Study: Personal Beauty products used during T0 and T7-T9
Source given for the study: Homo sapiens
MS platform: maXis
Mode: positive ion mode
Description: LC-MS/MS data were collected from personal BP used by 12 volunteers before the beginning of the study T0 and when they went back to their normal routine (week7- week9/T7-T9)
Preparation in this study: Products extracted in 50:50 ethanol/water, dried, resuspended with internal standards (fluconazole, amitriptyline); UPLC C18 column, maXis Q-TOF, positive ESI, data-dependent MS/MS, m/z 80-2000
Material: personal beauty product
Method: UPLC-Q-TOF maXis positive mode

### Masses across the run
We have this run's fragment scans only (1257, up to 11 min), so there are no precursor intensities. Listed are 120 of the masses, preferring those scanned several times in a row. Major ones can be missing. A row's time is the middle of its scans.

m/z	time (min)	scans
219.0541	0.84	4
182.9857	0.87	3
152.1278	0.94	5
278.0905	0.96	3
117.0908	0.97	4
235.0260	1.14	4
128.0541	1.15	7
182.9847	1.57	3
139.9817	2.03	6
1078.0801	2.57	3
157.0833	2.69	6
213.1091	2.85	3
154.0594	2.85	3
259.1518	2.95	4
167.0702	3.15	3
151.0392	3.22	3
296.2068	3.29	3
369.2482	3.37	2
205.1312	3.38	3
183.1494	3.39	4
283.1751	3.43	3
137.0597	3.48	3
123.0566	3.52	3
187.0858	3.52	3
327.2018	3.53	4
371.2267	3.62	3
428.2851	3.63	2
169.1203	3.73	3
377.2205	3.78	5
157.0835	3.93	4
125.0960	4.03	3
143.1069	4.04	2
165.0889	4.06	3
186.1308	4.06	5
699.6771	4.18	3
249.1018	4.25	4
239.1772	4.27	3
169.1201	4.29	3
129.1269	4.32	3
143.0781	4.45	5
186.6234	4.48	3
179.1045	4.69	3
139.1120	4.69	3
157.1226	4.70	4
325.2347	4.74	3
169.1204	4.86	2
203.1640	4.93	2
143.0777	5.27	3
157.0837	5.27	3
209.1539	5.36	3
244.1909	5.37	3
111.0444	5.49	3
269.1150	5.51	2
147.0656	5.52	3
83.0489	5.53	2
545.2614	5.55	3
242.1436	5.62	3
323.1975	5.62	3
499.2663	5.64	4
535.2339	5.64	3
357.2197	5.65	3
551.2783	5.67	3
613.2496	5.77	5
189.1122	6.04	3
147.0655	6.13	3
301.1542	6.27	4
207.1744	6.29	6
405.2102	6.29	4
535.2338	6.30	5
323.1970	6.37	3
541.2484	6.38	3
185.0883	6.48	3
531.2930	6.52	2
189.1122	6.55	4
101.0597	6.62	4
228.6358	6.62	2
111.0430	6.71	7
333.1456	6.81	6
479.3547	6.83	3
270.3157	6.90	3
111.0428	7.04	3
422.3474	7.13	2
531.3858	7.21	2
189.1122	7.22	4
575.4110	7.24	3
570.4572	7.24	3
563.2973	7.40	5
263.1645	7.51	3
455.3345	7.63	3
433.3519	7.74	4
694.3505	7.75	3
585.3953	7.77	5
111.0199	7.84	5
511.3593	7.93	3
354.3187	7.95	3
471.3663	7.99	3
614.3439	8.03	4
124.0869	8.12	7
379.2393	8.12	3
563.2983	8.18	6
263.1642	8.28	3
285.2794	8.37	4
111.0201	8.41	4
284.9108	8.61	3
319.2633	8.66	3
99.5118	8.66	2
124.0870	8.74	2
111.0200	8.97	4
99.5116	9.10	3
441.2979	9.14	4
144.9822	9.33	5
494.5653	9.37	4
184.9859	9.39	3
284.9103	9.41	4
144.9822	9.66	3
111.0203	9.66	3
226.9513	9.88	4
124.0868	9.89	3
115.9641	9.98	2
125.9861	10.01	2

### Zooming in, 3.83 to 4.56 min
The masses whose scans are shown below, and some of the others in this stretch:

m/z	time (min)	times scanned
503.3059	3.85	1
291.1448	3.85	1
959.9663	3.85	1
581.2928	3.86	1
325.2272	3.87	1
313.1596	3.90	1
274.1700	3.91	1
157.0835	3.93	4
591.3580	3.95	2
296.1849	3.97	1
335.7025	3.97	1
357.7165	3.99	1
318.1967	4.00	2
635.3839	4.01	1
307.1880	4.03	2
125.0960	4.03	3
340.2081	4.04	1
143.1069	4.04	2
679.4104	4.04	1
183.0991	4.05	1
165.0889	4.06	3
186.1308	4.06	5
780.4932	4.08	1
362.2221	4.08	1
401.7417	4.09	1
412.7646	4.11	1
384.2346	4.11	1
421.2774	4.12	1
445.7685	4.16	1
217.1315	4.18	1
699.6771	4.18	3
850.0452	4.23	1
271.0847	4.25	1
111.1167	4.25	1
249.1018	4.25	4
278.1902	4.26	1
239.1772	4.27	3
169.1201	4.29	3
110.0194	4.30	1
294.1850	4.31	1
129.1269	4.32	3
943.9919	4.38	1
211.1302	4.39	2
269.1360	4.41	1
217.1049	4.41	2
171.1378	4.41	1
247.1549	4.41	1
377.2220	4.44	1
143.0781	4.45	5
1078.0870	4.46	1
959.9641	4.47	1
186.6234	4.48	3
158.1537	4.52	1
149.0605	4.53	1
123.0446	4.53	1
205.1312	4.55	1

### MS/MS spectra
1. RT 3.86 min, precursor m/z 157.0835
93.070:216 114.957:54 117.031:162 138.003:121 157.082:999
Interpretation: Tentative composition C6H14NaO3+. This ion alone may not settle the call.

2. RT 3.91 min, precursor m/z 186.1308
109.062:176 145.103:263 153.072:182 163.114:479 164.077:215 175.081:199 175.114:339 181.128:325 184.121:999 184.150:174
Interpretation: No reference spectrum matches. No confident formula.

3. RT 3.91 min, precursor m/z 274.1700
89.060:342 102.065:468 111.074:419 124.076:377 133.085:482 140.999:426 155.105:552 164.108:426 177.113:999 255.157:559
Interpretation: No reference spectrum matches. No confident formula. Fragments with one fitting formula: 124.076 C7H10NO+, 102.065 C3H8N3O+.

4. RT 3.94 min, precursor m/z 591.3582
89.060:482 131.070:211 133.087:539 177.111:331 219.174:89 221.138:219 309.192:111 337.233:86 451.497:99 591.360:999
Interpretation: [M+H]+ of C26H54O14, probably HO-PEG13-OH, OCCOCCOCCOCCOCCOCCOCCOCCOCCOCCOCCOCCOCCO. (p = 0.83).
Peaks: 89.060 = C4H9O2+ (*CCOCCO) | 131.070 = C6H11O3+ | 133.087 = C6H13O3+ (*CCOCCOCCO) | 177.111 = C8H17O4+ (*CCOCCOCCOCCO) | 219.174 = C15H23O+ | 221.138 = C10H21O5+ (*CCOCCOCCOCCOCCO) | 309.192 = C14H29O7+ (*CCOCCOCCOCCOCCOCCOCCO) | 591.360 = C26H55O14+ precursor
Possible structures for C26H54O14 [M+H]+ (probability): 0.83 HO-PEG13-OH, OCCOCCOCCOCCOCCOCCOCCOCCOCCOCCOCCOCCOCCO | 0.17 none of these

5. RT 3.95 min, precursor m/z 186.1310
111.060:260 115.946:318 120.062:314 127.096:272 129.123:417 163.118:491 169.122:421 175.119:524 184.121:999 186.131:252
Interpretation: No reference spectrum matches. No confident formula.

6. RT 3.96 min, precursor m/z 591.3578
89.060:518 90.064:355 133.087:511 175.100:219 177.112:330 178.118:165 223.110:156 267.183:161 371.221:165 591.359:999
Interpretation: [M+H]+ of C26H54O14, probably HO-PEG13-OH, OCCOCCOCCOCCOCCOCCOCCOCCOCCOCCOCCOCCOCCO.

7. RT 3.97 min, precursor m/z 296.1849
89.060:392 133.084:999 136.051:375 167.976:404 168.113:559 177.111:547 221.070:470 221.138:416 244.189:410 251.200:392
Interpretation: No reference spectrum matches. No confident formula. Fragments with one fitting formula: 89.060 C4H9O2+.

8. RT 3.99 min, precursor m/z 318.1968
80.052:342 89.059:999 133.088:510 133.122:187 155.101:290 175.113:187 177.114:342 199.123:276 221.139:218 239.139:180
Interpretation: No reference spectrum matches. No confident formula. Fragments with one fitting formula: 133.122 C7H17O2+, 89.059 C4H9O2+.

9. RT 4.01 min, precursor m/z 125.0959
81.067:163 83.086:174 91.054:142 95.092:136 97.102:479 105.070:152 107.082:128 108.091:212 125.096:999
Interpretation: Ion C8H13O+, likely [M+H]+ of C8H12O; structure open. (p = 0.76).
Peaks: 83.086 = C6H11+ | 91.054 = C7H7+ | 97.102 = C7H13+ | 125.096 = C8H13O+ precursor

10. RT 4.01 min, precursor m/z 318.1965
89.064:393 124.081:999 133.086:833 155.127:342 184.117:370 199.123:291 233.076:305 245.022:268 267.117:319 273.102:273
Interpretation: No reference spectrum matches. No confident formula.

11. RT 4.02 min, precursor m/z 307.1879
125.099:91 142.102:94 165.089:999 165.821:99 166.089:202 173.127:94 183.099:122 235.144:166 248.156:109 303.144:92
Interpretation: Ion C16H28NaO4+, likely [2M+Na]+ of C8H14O2; structure open. This ion alone may not settle the call. (p = 0.92).
Peaks: 165.089 = C8H14NaO2+ | 183.099 = C8H16NaO3+

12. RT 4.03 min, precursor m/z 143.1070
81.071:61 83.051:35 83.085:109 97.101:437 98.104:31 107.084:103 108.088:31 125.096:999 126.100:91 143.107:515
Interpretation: Comes out with scan 11, and the two masses fit one molecule, C8H14O2, as [2M+Na]+ there and [M+H]+ here. That would make the ion C8H15O2+.
Peaks: 81.071 = C6H9+ | 83.085 = C6H11+ | 97.101 = C7H13+ | 107.084 = C8H11+ | 125.096 = C8H13O+ | 143.107 = C8H15O2+ precursor
Possible structures for C8H14O2 [M+H]+ (probability): 0.38 CCCC1CCCC(=O)O1 | 0.12 gamma-Octanolactone, CCCCC1CCC(=O)O1 | 0.50 none of these

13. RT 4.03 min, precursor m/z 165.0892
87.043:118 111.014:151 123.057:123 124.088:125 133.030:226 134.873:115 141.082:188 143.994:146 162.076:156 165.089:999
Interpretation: Comes out with scan 11, and the two masses fit one molecule, C8H14O2, as [2M+Na]+ there and [M+Na]+ here. That would make the ion C8H14NaO2+.

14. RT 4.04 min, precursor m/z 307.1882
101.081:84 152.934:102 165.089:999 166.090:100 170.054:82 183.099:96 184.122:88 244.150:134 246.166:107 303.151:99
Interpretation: Ion C16H28NaO4+, likely [2M+Na]+ of C8H14O2; structure open. This ion alone may not settle the call. (p = 0.92).
Peaks: 165.089 = C8H14NaO2+ | 183.099 = C8H16NaO3+

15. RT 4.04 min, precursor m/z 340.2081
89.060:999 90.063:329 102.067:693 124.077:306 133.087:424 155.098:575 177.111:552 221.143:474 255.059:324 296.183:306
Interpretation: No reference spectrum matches. No confident formula. Fragments with one fitting formula: 124.077 C7H10NO+, 89.060 C4H9O2+.

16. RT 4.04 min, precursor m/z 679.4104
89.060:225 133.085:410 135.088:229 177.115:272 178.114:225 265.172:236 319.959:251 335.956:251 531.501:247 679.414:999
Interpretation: Tentative composition C30H63O16+. The call may need more than this one scan. Much of the strong signal is not assigned to this ion.

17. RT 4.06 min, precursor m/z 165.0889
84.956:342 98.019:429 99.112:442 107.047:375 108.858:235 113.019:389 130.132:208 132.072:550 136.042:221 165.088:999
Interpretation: Elutes with scan 11, and the two masses fit one molecule, C8H14O2, as [2M+Na]+ there and [M+Na]+ here. The ion is then C8H14NaO2+.

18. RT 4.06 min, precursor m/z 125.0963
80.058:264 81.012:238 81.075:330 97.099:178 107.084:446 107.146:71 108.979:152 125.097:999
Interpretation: Appears at about the same time as scan 11, and the two masses fit one molecule, C8H14O2, as [2M+Na]+ there and [M+H-H2O]+ here. So this ion is probably C8H13O+.

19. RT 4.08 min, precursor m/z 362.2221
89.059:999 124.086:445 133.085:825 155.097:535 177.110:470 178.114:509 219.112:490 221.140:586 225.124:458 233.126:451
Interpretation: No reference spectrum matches. No confident formula. Fragments with one fitting formula: 89.059 C4H9O2+.

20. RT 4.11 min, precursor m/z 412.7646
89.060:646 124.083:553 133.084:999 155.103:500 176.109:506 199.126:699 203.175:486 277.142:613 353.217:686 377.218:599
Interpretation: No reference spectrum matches. No confident formula. Fragments with one fitting formula: 89.060 C4H9O2+.

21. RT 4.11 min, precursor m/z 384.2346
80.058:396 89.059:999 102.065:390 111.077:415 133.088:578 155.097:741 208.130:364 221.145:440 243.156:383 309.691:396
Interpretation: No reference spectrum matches. No confident formula. Fragments with one fitting formula: 102.065 C3H8N3O+, 89.059 C4H9O2+.

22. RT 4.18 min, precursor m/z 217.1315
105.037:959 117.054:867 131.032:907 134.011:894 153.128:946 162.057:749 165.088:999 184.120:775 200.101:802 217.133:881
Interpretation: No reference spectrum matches. No confident formula. Fragments with one fitting formula: 153.128 C10H17O+.

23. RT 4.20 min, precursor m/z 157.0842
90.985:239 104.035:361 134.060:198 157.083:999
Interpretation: Tentative composition C6H14NaO3+. This ion alone may not settle the call.

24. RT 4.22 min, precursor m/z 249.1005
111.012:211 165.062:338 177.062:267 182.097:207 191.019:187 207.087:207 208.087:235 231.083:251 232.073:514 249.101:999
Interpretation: Tentative composition C16H13N2O+. This scan alone may not settle the call.

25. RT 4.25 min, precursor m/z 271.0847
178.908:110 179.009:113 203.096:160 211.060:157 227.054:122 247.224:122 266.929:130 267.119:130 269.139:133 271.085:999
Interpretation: Composition C16H12N2NaO+; not identified further. This ion alone may not settle the call.

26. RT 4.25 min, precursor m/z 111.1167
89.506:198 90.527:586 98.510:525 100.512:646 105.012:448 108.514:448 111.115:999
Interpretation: Tentative composition C8H15+. This ion alone may not settle the call. Much of the strong signal is not assigned to this ion.

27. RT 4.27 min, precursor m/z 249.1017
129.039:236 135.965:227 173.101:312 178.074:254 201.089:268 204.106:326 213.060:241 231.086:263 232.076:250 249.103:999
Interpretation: Composition C16H13N2O+; not identified further. This scan alone may not settle the call. Much of the strong signal is not assigned to this ion.

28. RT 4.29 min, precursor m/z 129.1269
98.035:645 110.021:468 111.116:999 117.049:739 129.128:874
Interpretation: Ion C8H17O+, likely [M+H]+ of C8H16O; structure open.

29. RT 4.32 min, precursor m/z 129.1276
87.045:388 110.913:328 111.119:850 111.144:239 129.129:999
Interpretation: Ion C8H17O+, likely [M+H]+ of C8H16O; structure open.

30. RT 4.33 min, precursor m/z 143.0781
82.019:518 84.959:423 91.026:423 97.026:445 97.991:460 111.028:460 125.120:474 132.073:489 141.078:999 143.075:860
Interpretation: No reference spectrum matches. No confident formula.

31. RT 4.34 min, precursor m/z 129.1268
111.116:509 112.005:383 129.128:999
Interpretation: Ion C8H17O+, likely [M+H]+ of C8H16O; structure open. This scan alone may not settle the call. (p = 0.78).
Peaks: 111.116 = C8H15+ | 129.128 = C8H17O+ precursor
Possible structures for C8H16O [M+H]+ (probability): 0.26 2,5-diethyloxolane, CCC1CCC(CC)O1 | 0.03 2,2,5,5-Tetramethyltetrahydrofuran, CC1(C)CCC(C)(C)O1 | 0.71 none of these

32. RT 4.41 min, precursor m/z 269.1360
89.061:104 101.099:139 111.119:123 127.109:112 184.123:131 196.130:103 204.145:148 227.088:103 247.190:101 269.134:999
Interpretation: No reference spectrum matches. No confident formula. Precursor loses C3H6 to 227.088.

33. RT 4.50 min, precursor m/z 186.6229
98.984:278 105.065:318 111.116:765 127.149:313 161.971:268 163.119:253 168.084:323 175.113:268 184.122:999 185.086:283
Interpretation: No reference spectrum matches. No confident formula.

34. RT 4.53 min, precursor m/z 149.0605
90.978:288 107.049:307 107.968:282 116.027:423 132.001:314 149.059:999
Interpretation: Tentative composition C9H9O2+.

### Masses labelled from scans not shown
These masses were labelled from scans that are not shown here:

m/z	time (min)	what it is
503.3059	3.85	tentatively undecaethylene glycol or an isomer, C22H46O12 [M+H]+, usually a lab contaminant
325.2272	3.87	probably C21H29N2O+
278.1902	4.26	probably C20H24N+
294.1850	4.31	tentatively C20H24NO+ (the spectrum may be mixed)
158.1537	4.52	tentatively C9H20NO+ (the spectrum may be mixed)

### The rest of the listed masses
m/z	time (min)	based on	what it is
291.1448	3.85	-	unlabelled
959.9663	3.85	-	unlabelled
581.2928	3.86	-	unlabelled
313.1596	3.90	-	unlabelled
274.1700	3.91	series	likely a PEG-type polymer or detergent, in a series 44.026 Da apart in neutral mass
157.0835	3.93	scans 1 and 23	tentatively C6H14NaO3+
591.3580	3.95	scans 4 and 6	likely HO-PEG13-OH, C26H54O14 [M+H]+, usually a lab contaminant
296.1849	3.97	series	likely a PEG-type polymer or detergent, in a series 44.026 Da apart in neutral mass
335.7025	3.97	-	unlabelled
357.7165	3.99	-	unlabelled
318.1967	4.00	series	likely a PEG-type polymer or detergent, in a series 44.026 Da apart in neutral mass
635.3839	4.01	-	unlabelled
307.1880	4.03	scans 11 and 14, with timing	probably [2M+Na]+ of the molecule that gives 143.1069 (C8H14O2)
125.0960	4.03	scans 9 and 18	probably C8H12O [M+H]+
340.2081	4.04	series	likely a PEG-type polymer or detergent, in a series 44.026 Da apart in neutral mass
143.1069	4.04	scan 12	probably C8H14O2 [M+H]+
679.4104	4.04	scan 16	tentatively C30H63O16+ (the spectrum may be mixed)
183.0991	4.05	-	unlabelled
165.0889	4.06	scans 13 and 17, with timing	probably [M+Na]+ of the molecule that gives 143.1069 (C8H14O2)
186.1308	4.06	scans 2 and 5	unlabelled
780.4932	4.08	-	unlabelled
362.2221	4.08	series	likely a PEG-type polymer or detergent, in a series 44.026 Da apart in neutral mass
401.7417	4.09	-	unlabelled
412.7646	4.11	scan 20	unlabelled
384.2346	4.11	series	likely a PEG-type polymer or detergent, in a series 44.026 Da apart in neutral mass
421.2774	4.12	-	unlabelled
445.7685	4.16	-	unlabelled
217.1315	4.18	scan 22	unlabelled
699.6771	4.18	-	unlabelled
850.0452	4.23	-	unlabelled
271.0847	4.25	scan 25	probably C16H12N2NaO+
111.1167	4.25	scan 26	tentatively C8H15+ (the spectrum may be mixed)
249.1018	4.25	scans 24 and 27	tentatively C16H13N2O+
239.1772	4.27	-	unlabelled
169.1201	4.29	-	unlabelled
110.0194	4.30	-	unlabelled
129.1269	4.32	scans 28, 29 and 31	probably C8H16O [M+H]+
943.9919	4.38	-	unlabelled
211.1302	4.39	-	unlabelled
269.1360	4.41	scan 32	unlabelled
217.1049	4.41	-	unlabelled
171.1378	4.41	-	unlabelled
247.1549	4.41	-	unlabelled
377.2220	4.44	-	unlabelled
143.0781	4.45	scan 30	unlabelled
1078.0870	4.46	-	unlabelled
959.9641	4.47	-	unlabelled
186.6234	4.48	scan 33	unlabelled
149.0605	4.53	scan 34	tentatively C9H9O2+
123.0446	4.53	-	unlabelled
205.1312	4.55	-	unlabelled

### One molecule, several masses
- At 4.04 min, 3 masses probably come from one molecule, C8H14O2: 143.1069 [M+H]+, 165.0889 [M+Na]+ and 307.1880 [2M+Na]+.